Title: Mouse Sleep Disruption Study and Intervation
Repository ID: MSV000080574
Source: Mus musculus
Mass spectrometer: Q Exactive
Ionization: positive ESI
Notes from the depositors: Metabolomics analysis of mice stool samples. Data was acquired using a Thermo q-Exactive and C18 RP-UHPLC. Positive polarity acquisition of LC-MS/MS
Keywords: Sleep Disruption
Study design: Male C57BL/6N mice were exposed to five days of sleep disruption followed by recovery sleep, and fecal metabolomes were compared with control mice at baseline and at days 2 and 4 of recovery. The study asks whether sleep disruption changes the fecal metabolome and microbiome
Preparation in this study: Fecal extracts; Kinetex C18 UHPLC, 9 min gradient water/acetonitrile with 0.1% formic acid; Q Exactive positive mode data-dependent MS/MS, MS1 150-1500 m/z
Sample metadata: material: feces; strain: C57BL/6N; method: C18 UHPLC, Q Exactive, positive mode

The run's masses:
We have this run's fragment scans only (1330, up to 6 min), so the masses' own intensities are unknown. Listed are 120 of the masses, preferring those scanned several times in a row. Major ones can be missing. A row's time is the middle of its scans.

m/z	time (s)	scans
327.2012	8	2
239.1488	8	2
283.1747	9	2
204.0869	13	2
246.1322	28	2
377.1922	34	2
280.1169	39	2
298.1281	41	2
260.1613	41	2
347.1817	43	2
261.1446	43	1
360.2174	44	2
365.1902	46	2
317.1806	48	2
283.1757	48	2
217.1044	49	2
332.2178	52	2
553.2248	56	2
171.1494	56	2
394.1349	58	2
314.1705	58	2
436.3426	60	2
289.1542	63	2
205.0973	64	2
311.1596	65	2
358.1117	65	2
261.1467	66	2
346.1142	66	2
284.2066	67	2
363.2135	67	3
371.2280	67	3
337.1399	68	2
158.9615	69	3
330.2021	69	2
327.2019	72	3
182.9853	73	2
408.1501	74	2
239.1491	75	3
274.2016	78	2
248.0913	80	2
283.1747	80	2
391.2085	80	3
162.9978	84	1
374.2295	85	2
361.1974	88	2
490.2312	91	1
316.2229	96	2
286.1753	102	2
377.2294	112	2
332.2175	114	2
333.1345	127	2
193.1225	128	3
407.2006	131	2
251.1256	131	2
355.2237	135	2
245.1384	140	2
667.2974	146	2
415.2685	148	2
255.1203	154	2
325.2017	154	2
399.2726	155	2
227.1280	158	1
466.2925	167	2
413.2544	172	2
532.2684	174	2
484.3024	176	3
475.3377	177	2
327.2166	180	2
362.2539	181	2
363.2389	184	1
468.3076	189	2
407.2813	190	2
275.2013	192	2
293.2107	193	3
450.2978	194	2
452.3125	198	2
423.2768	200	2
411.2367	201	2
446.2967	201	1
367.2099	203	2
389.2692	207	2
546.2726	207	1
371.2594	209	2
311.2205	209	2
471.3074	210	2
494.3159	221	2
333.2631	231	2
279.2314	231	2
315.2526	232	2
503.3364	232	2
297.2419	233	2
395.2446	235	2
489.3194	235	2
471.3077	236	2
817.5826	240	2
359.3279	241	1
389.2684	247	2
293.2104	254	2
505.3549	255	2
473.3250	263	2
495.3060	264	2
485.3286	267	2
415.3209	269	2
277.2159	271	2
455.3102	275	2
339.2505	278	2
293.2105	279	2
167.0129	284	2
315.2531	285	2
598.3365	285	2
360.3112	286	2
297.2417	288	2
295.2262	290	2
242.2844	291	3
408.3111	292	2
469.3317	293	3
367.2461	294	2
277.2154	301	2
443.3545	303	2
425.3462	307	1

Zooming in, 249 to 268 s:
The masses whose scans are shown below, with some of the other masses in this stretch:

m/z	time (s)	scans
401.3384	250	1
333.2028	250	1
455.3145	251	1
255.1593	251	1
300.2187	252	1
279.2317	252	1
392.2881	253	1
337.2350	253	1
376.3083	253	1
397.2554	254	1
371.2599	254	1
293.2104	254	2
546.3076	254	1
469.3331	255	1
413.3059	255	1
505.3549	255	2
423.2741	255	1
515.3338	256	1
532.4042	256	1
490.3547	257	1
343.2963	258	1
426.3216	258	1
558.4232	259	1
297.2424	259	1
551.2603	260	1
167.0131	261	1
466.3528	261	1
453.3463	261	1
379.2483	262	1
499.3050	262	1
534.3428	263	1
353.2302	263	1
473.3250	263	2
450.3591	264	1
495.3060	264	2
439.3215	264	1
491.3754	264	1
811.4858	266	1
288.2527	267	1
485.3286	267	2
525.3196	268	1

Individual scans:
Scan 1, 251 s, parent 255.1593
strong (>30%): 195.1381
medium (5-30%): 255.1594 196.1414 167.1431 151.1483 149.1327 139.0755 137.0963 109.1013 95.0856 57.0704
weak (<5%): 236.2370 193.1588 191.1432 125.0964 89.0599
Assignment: Likely formula C14H22O4 ([M+H]+, ion C14H23O4+). Estimated probability 0.90.
Peaks: 57.0704 = C4H9+; 95.0856 = C7H11+; 109.1013 = C8H13+; 125.0964 = C8H13O+; 137.0963 = C9H13O+; 139.0755 = C8H11O2+; 149.1327 = C11H17+; 151.1483 = C11H19+; 167.1431 = C11H19O+ (C3H4O3 lost); 191.1432 = C13H19O+ (CH2O2 + H2O lost); 195.1381 = C12H19O2+ (C2H4O2 lost); 255.1594 = C14H23O4+ (precursor)

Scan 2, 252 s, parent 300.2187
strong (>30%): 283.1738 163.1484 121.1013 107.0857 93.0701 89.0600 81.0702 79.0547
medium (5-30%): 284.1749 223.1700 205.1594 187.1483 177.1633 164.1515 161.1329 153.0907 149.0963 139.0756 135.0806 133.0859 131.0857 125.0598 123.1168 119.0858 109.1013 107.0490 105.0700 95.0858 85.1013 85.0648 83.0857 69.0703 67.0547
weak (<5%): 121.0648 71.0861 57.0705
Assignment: Tentative composition C16H30NO4+. A better scan would help confirm this. Estimated probability 0.73.
Peaks: 57.0705 = C4H9+; 67.0547 = C5H7+; 69.0703 = C5H9+; 71.0861 = C5H11+; 79.0547 = C6H7+; 81.0702 = C6H9+; 83.0857 = C6H11+; 85.0648 = C5H9O+; 85.1013 = C6H13+; 93.0701 = C7H9+; 95.0858 = C7H11+; 105.0700 = C8H9+; 107.0490 = C7H7O+; 107.0857 = C8H11+; 109.1013 = C8H13+; 119.0858 = C9H11+; 121.0648 = C8H9O+; 123.1168 = C9H15+; 125.0598 = C7H9O2+; 131.0857 = C10H11+; 135.0806 = C9H11O+; 139.0756 = C8H11O2+; 149.0963 = C10H13O+; 153.0907 = C9H13O2+; 161.1329 = C12H17+; 163.1484 = C12H19+; 177.1633 = C13H21+; 187.1483 = C14H19+; 205.1594 = C14H21O+; 223.1700 = C14H23O2+ (C2H7NO2 lost)

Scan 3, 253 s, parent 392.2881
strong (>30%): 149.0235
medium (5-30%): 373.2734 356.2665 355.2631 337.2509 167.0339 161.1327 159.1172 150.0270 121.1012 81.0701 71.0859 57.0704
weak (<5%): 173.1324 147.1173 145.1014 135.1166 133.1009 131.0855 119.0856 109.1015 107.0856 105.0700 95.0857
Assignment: [M+H]+ of C24H38O4; a weak lead is CC(CCC(=O)O)C1CCC2C3CC(=O)C4CC(O)CCC4(C)C3CCC12C or something close to it. Estimated probability 0.53. Likely class: Steroids and steroid derivatives. What was isolated is the M+1 isotope of that ion.

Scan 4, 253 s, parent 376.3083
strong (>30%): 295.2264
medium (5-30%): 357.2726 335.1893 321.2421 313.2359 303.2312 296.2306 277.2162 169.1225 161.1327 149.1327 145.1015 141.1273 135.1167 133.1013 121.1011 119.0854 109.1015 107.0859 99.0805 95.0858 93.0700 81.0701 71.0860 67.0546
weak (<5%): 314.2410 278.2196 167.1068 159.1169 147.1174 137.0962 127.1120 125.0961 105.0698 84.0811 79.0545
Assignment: Fragments with one fitting formula: 161.1327 C12H17+, 149.1327 C11H17+, 145.1015 C11H13+, 135.1167 C10H15+, 133.1013 C10H13+, 119.0854 C9H11+, 109.1015 C8H13+, 107.0859 C8H11+, 99.0805 C6H11O+, 95.0858 C7H11+, 93.0700 C7H9+, 81.0701 C6H9+, 71.0860 C5H11+, 67.0546 C5H7+.

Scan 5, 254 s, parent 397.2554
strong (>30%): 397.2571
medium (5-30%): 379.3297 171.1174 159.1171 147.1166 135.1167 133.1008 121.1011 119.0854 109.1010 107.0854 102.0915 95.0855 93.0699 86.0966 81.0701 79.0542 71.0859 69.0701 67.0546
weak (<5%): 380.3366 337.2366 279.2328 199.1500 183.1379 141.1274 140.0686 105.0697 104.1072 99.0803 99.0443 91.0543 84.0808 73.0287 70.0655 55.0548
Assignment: Fragments with one fitting formula: 171.1174 C13H15+, 159.1171 C12H15+, 147.1166 C11H15+, 135.1167 C10H15+, 133.1008 C10H13+, 119.0854 C9H11+, 109.1010 C8H13+, 107.0854 C8H11+, 105.0697 C8H9+, 104.1072 C5H14NO+, 102.0915 C5H12NO+, 99.0443 C5H7O2+, 95.0855 C7H11+, 93.0699 C7H9+, 91.0543 C7H7+, 86.0966 C5H12N+, 84.0808 C5H10N+, 81.0701 C6H9+, 79.0542 C6H7+, 73.0287 C3H5O2+, 71.0859 C5H11+, 70.0655 C4H8N+, 69.0701 C5H9+, 67.0546 C5H7+, 55.0548 C4H7+. Possible markers: 86.0966 (leucine or isoleucine immonium), 70.0655 (proline immonium).

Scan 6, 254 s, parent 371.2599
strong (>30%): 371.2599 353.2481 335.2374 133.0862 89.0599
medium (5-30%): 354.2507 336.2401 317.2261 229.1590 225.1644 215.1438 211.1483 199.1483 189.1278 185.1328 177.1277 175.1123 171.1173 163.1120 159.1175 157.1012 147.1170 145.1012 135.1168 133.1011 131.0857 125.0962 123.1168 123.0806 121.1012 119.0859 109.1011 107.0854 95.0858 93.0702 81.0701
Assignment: Likely formula C24H38O5 ([M+H-2H2O]+, ion C24H35O3+). Estimated probability 0.82. Likely class: Steroids and steroid derivatives.
Peaks: 81.0701 = C6H9+; 93.0702 = C7H9+; 95.0858 = C7H11+; 107.0854 = C8H11+; 109.1011 = C8H13+; 119.0859 = C9H11+; 123.0806 = C8H11O+; 123.1168 = C9H15+; 125.0962 = C8H13O+; 131.0857 = C10H11+; 133.1011 = C10H13+; 135.1168 = C10H15+; 145.1012 = C11H13+; 147.1170 = C11H15+; 157.1012 = C12H13+; 159.1175 = C12H15+; 163.1120 = C11H15O+; 171.1173 = C13H15+; 175.1123 = C12H15O+; 177.1277 = C12H17O+; 185.1328 = C14H17+; 189.1278 = C13H17O+; 199.1483 = C15H19+; 211.1483 = C16H19+; 215.1438 = C15H19O+; 225.1644 = C17H21+; 229.1590 = C16H21O+; 317.2261 = C24H29+ (3 H2O lost); 335.2374 = C24H31O+ (2 H2O lost); 353.2481 = C24H33O2+ (H2O lost); 371.2599 = C24H35O3+ (precursor)

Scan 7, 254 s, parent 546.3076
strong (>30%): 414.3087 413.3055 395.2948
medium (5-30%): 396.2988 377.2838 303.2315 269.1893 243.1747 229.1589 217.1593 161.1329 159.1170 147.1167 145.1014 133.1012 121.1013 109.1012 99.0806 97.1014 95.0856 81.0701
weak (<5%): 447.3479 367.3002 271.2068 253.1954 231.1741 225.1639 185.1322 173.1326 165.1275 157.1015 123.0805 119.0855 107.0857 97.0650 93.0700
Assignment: Tentative composition C27H48NO8S+.

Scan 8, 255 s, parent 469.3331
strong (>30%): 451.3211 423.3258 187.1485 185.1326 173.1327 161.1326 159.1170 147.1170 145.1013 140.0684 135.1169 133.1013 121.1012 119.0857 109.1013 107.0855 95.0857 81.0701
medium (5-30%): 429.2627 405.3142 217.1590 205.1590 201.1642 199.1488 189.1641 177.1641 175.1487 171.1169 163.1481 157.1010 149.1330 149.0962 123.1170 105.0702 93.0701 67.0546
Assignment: Ion formula C30H45O4+; adduct and structure open. Estimated probability 1.00.
Peaks: 67.0546 = C5H7+; 81.0701 = C6H9+; 93.0701 = C7H9+; 95.0857 = C7H11+; 105.0702 = C8H9+; 107.0855 = C8H11+; 109.1013 = C8H13+; 119.0857 = C9H11+; 123.1170 = C9H15+; 133.1013 = C10H13+; 135.1169 = C10H15+; 145.1013 = C11H13+; 147.1170 = C11H15+; 149.0962 = C10H13O+; 149.1330 = C11H17+; 157.1010 = C12H13+; 159.1170 = C12H15+; 161.1326 = C12H17+; 163.1481 = C12H19+; 171.1169 = C13H15+; 173.1327 = C13H17+; 175.1487 = C13H19+; 177.1641 = C13H21+; 185.1326 = C14H17+; 187.1485 = C14H19+; 189.1641 = C14H21+; 199.1488 = C15H19+; 201.1642 = C15H21+; 205.1590 = C14H21O+; 217.1590 = C15H21O+; 405.3142 = C29H41O+ (CH2O2 + H2O lost); 423.3258 = C29H43O2+ (CH2O2 lost); 451.3211 = C30H43O3+ (H2O lost)

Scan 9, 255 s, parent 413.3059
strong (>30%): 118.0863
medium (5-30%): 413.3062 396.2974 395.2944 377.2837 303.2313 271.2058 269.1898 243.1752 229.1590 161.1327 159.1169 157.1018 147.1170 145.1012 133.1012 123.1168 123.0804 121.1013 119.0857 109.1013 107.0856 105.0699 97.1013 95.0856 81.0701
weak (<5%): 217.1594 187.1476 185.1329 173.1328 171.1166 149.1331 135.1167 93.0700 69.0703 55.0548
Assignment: Ion formula C27H41O3+; adduct and structure open. Estimated probability 0.92. Likely class: Steroids and steroid derivatives.
Peaks: 69.0703 = C5H9+; 81.0701 = C6H9+; 93.0700 = C7H9+; 95.0856 = C7H11+; 97.1013 = C7H13+; 105.0699 = C8H9+; 107.0856 = C8H11+; 109.1013 = C8H13+; 119.0857 = C9H11+; 123.0804 = C8H11O+; 123.1168 = C9H15+; 133.1012 = C10H13+; 145.1012 = C11H13+; 147.1170 = C11H15+; 157.1018 = C12H13+; 159.1169 = C12H15+; 161.1327 = C12H17+; 171.1166 = C13H15+; 173.1328 = C13H17+; 185.1329 = C14H17+; 217.1594 = C15H21O+; 229.1590 = C16H21O+; 243.1752 = C17H23O+; 269.1898 = C19H25O+; 271.2058 = C19H27O+; 303.2313 = C20H31O2+; 377.2837 = C27H37O+ (2 H2O lost); 395.2944 = C27H39O2+ (H2O lost); 413.3062 = C27H41O3+ (precursor)
Possible structures for C27H40O3 [M+H]+ (probability): Calcipotriol, C=C1C(=CC=C2CCCC3(C)C2CCC3C(C)C=CC(O)C2CC2)CC(O)CC1O, p=0.10; not listed, p=0.90

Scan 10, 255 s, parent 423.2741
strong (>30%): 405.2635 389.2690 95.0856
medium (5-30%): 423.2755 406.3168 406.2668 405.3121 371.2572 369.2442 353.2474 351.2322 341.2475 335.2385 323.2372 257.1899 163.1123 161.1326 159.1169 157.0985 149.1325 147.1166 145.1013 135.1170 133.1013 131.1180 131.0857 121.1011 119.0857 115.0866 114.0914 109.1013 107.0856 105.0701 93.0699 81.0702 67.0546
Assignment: Likely formula C24H38O6 ([M+H]+, ion C24H39O6+). Estimated probability 0.91.
Peaks: 67.0546 = C5H7+; 81.0702 = C6H9+; 93.0699 = C7H9+; 95.0856 = C7H11+; 105.0701 = C8H9+; 107.0856 = C8H11+; 109.1013 = C8H13+; 119.0857 = C9H11+; 131.0857 = C10H11+; 133.1013 = C10H13+; 135.1170 = C10H15+; 145.1013 = C11H13+; 147.1166 = C11H15+; 149.1325 = C11H17+; 159.1169 = C12H15+; 161.1326 = C12H17+; 163.1123 = C11H15O+; 257.1899 = C18H25O+; 323.2372 = C23H31O+; 341.2475 = C23H33O2+; 351.2322 = C24H31O2+; 369.2442 = C24H33O3+ (3 H2O lost); 405.2635 = C24H37O5+ (H2O lost); 423.2755 = C24H39O6+ (precursor)

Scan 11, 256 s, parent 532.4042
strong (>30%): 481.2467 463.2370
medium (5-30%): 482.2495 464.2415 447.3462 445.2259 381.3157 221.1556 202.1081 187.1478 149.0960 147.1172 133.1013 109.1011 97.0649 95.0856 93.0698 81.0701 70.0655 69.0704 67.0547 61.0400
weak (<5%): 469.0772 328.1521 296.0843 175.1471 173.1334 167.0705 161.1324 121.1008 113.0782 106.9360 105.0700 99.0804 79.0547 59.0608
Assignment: Fragments with one fitting formula: 147.1172 C11H15+, 133.1013 C10H13+, 109.1011 C8H13+, 97.0649 C6H9O+, 95.0856 C7H11+, 93.0698 C7H9+, 81.0701 C6H9+, 70.0655 C4H8N+, 69.0704 C5H9+, 67.0547 C5H7+.

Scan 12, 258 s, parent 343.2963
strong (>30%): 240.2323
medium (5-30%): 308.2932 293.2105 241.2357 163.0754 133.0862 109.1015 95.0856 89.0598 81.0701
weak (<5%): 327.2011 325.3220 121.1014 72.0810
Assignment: Ion formula C19H39N2O3+; adduct and structure open. Estimated probability 1.00. Likely class: Carboxylic acids and derivatives.
Peaks: 81.0701 = C6H9+; 95.0856 = C7H11+; 109.1015 = C8H13+; 163.0754 = C10H11O2+; 240.2323 = C15H30NO+

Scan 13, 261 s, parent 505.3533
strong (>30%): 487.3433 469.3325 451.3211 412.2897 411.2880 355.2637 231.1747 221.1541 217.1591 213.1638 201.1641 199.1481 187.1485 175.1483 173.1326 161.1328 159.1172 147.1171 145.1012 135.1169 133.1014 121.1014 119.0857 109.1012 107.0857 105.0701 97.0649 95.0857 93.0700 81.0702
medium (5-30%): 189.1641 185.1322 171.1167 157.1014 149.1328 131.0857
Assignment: Likely formula C30H48O6 ([M+H]+, ion C30H49O6+). Estimated probability 0.98. Likely class: Prenol lipids.
Peaks: 81.0702 = C6H9+; 93.0700 = C7H9+; 95.0857 = C7H11+; 97.0649 = C6H9O+; 105.0701 = C8H9+; 107.0857 = C8H11+; 109.1012 = C8H13+; 119.0857 = C9H11+; 131.0857 = C10H11+; 133.1014 = C10H13+; 135.1169 = C10H15+; 145.1012 = C11H13+; 147.1171 = C11H15+; 149.1328 = C11H17+; 157.1014 = C12H13+; 159.1172 = C12H15+; 161.1328 = C12H17+; 171.1167 = C13H15+; 173.1326 = C13H17+; 175.1483 = C13H19+; 185.1322 = C14H17+; 187.1485 = C14H19+; 189.1641 = C14H21+; 199.1481 = C15H19+; 201.1641 = C15H21+; 213.1638 = C16H21+; 217.1591 = C15H21O+; 221.1541 = C14H21O2+; 231.1747 = C16H23O+; 355.2637 = C24H35O2+; 411.2880 = C27H39O3+; 451.3211 = C30H43O3+ (3 H2O lost); 469.3325 = C30H45O4+ (2 H2O lost); 487.3433 = C30H47O5+ (H2O lost)
Possible structures for C30H48O6 [M+H]+ (probability): Myrianthic acid, CC1CCC2(C(=O)O)CCC3(C)C(=CCC4C5(C)CC(O)C(O)C(C)(CO)C5CCC43C)C2C1(C)O, p=0.12; 1,2,3,19-Tetrahydroxyurs-12-en-28-oic acid, CC1CCC2(C(=O)O)CCC3(C)C(=CCC4C5(C)C(O)C(O)C(O)C(C)(C)C5CCC43C)C2C1(C)O, p=0.03; not listed, p=0.85

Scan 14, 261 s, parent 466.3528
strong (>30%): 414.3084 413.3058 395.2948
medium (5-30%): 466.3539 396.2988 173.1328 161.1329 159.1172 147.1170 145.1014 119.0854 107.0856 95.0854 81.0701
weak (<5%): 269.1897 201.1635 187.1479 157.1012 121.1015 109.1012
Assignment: Likely formula C27H44O5 ([M+NH4]+, ion C27H48NO5+). Estimated probability 0.92. Likely class: Steroids and steroid derivatives.
Peaks: 81.0701 = C6H9+; 95.0854 = C7H11+; 107.0856 = C8H11+; 109.1012 = C8H13+; 119.0854 = C9H11+; 145.1014 = C11H13+; 147.1170 = C11H15+; 159.1172 = C12H15+; 161.1329 = C12H17+; 173.1328 = C13H17+; 187.1479 = C14H19+; 395.2948 = C27H39O2+; 413.3058 = C27H41O3+ (2 H2O + NH3 lost); 466.3539 = C27H48NO5+ (precursor)
Possible structures for C27H44O5 [M+NH4]+ (probability): CC(=CCCC(C)C1CCC2C3C(O)CC4CC(O)CCC4(C)C3CC(O)C12C)C(=O)O, p=0.21; C=CCC1C(O)C2C(CC(O)C3(C)C(C(C)CCC(=O)O)CCC23)C2(C)CCC(O)CC12, p=0.07; not listed, p=0.72

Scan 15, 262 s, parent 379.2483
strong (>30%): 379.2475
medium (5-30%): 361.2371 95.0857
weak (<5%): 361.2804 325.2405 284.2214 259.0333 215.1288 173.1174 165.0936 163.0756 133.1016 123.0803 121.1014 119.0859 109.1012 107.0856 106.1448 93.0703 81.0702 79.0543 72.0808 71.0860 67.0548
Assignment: Tentative composition C22H35O5+. Estimated probability 0.87.
Peaks: 67.0548 = C5H7+; 71.0860 = C5H11+; 79.0543 = C6H7+; 81.0702 = C6H9+; 93.0703 = C7H9+; 95.0857 = C7H11+; 107.0856 = C8H11+; 109.1012 = C8H13+; 119.0859 = C9H11+; 123.0803 = C8H11O+; 133.1016 = C10H13+; 163.0756 = C10H11O2+; 173.1174 = C9H17O3+; 215.1288 = C11H19O4+; 361.2371 = C22H33O4+ (H2O lost); 379.2475 = C22H35O5+ (precursor)

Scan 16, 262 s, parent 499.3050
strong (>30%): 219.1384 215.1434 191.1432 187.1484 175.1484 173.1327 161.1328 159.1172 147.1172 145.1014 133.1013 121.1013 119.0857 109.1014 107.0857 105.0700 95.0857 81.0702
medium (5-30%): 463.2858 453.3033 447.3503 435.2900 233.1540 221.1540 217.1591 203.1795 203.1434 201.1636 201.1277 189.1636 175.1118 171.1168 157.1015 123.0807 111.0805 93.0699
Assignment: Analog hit: ilexgeninA | CC1CCC2(C(=O)O)CCC3(C)C(=CCC4C5(C)CCC(O)C(C)(C(=O)O)C5CCC43C)C2C1(C)O | [M+H]+ | delta -4.0313 | -H4. Ion C30H43O6+, neutral C30H42O6. Treat the relationship as a lead only.
Peaks: 81.0702 = C6H9+; 93.0699 = C7H9+; 95.0857 = C7H11+; 105.0700 = C8H9+; 107.0857 = C8H11+; 109.1014 = C8H13+; 119.0857 = C9H11+; 133.1013 = C10H13+; 145.1014 = C11H13+; 147.1172 = C11H15+; 157.1015 = C12H13+; 159.1172 = C12H15+; 161.1328 = C12H17+; 171.1168 = C13H15+; 173.1327 = C13H17+; 175.1118 = C12H15O+; 175.1484 = C13H19+; 187.1484 = C14H19+; 189.1636 = C14H21+; 201.1636 = C15H21+; 215.1434 = C15H19O+; 219.1384 = C14H19O2+; 221.1540 = C14H21O2+; 435.2900 = C29H39O3+ (CH2O2 + H2O lost); 463.2858 = C30H39O4+ (2 H2O lost)

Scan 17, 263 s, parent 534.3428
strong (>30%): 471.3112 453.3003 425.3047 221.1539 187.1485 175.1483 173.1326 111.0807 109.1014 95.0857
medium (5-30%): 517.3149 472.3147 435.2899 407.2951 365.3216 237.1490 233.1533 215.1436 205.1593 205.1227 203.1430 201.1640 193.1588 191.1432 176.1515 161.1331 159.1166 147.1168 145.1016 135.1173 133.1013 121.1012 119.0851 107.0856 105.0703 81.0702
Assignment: Tentative composition C30H48NO7+. Estimated probability 0.74.
Peaks: 81.0702 = C6H9+; 95.0857 = C7H11+; 105.0703 = C8H9+; 107.0856 = C8H11+; 109.1014 = C8H13+; 111.0807 = C7H11O+; 119.0851 = C9H11+; 133.1013 = C10H13+; 135.1173 = C10H15+; 145.1016 = C11H13+; 147.1168 = C11H15+; 159.1166 = C12H15+; 161.1331 = C12H17+; 173.1326 = C13H17+; 175.1483 = C13H19+; 187.1485 = C14H19+; 191.1432 = C13H19O+; 193.1588 = C13H21O+; 201.1640 = C15H21+; 203.1430 = C14H19O+; 205.1227 = C13H17O2+; 205.1593 = C14H21O+; 215.1436 = C15H19O+; 221.1539 = C14H21O2+; 233.1533 = C15H21O2+; 237.1490 = C14H21O3+; 365.3216 = C27H41+; 407.2951 = C28H39O2+; 425.3047 = C28H41O3+; 435.2899 = C29H39O3+; 453.3003 = C29H41O4+; 471.3112 = C29H43O5+ (CH5NO2 lost); 517.3149 = C30H45O7+ (NH3 lost)

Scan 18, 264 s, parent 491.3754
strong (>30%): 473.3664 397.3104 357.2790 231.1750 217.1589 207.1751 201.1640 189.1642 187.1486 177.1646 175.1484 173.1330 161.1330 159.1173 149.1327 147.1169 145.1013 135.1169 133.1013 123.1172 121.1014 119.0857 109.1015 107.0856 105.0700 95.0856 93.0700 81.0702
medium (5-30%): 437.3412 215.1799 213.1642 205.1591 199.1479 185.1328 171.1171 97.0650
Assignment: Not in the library, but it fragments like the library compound (CC(C(O)C=CC(C)(C)O)C1CCC2(C)C3C(=O)C=C4C(CCC(O)C4(C)C)C3(C)CCC12C) offset by +18.0106 = +H2O. Ion formula C30H51O5+. Likely change: water added: a hydrated form, or a less dehydrated ion of the same compound. The link is tentative.
Peaks: 81.0702 = C6H9+; 93.0700 = C7H9+; 95.0856 = C7H11+; 97.0650 = C6H9O+; 105.0700 = C8H9+; 107.0856 = C8H11+; 109.1015 = C8H13+; 119.0857 = C9H11+; 123.1172 = C9H15+; 133.1013 = C10H13+; 135.1169 = C10H15+; 145.1013 = C11H13+; 147.1169 = C11H15+; 149.1327 = C11H17+; 159.1173 = C12H15+; 161.1330 = C12H17+; 173.1330 = C13H17+; 175.1484 = C13H19+; 185.1328 = C14H17+; 187.1486 = C14H19+; 189.1642 = C14H21+; 199.1479 = C15H19+; 201.1640 = C15H21+; 205.1591 = C14H21O+; 207.1751 = C14H23O+; 213.1642 = C16H21+; 215.1799 = C16H23+; 217.1589 = C15H21O+; 231.1750 = C16H23O+

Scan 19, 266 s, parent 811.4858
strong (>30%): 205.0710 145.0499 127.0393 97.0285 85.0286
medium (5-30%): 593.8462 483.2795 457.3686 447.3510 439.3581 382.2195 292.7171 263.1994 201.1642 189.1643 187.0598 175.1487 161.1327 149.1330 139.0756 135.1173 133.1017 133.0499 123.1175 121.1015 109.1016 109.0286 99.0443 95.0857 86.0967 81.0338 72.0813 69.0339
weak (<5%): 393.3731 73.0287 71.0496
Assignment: Likely formula C43H70O14 ([M+H]+, ion C43H71O14+). Estimated probability 0.96. Likely class: Prenol lipids.
Peaks: 69.0339 = C4H5O+; 71.0496 = C4H7O+; 73.0287 = C3H5O2+; 81.0338 = C5H5O+; 85.0286 = C4H5O2+; 95.0857 = C7H11+; 97.0285 = C5H5O2+; 99.0443 = C5H7O2+; 109.0286 = C6H5O2+; 109.1016 = C8H13+; 123.1175 = C9H15+; 127.0393 = C6H7O3+; 133.0499 = C5H9O4+; 133.1017 = C10H13+; 135.1173 = C10H15+; 139.0756 = C8H11O2+; 145.0499 = C6H9O4+; 149.1330 = C11H17+; 161.1327 = C12H17+; 175.1487 = C13H19+; 187.0598 = C8H11O5+; 189.1643 = C14H21+; 201.1642 = C15H21+; 205.0710 = C8H13O6+; 263.1994 = C17H27O2+; 393.3731 = C26H49O2+; 439.3581 = C30H47O2+; 457.3686 = C30H49O3+; 483.2795 = C22H43O11+

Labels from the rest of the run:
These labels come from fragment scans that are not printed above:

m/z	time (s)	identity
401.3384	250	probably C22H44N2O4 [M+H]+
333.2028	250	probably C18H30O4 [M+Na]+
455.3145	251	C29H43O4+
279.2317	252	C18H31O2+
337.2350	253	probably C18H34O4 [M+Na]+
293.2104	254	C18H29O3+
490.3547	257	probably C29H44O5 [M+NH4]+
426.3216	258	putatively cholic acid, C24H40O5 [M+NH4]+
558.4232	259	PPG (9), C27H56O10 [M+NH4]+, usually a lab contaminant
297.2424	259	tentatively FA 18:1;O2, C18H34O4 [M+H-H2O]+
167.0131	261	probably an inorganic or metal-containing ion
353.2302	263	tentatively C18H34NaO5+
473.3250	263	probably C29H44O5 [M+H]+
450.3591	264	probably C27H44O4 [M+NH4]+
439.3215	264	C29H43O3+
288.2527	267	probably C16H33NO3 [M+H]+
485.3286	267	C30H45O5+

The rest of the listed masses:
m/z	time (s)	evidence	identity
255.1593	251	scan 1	probably C14H22O4 [M+H]+
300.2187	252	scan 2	tentatively C16H30NO4+
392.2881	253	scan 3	perhaps an isotope peak of C24H39O4+
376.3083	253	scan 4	not assigned
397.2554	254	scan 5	not assigned
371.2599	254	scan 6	probably C24H38O5 [M+H-2H2O]+
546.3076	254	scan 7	tentatively C27H48NO8S+
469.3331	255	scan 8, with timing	probably [M+H-2H2O]+ of the molecule that gives 505.3549 (C30H48O6)
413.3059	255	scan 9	C27H41O3+
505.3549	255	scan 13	probably C30H48O6 [M+H]+
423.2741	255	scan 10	probably C24H38O6 [M+H]+
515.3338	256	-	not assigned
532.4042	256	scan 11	not assigned
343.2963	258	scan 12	C19H39N2O3+
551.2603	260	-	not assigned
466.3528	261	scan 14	probably C27H44O5 [M+NH4]+
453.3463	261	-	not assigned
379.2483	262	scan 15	tentatively C22H35O5+
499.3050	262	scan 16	probably C30H42O6 [M+H]+
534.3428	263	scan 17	tentatively C30H48NO7+
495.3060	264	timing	probably [M+Na]+ of the molecule that gives 473.3250 (C29H44O5)
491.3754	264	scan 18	C30H51O5+
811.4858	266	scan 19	probably C43H70O14 [M+H]+
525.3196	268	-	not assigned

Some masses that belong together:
- At 255 s, 2 masses probably come from one molecule, C30H48O6: 505.3549 [M+H]+ and 469.3331 [M+H-2H2O]+.
- At 263 s, 2 masses probably come from one molecule, C29H44O5: 473.3250 [M+H]+ and 495.3060 [M+Na]+.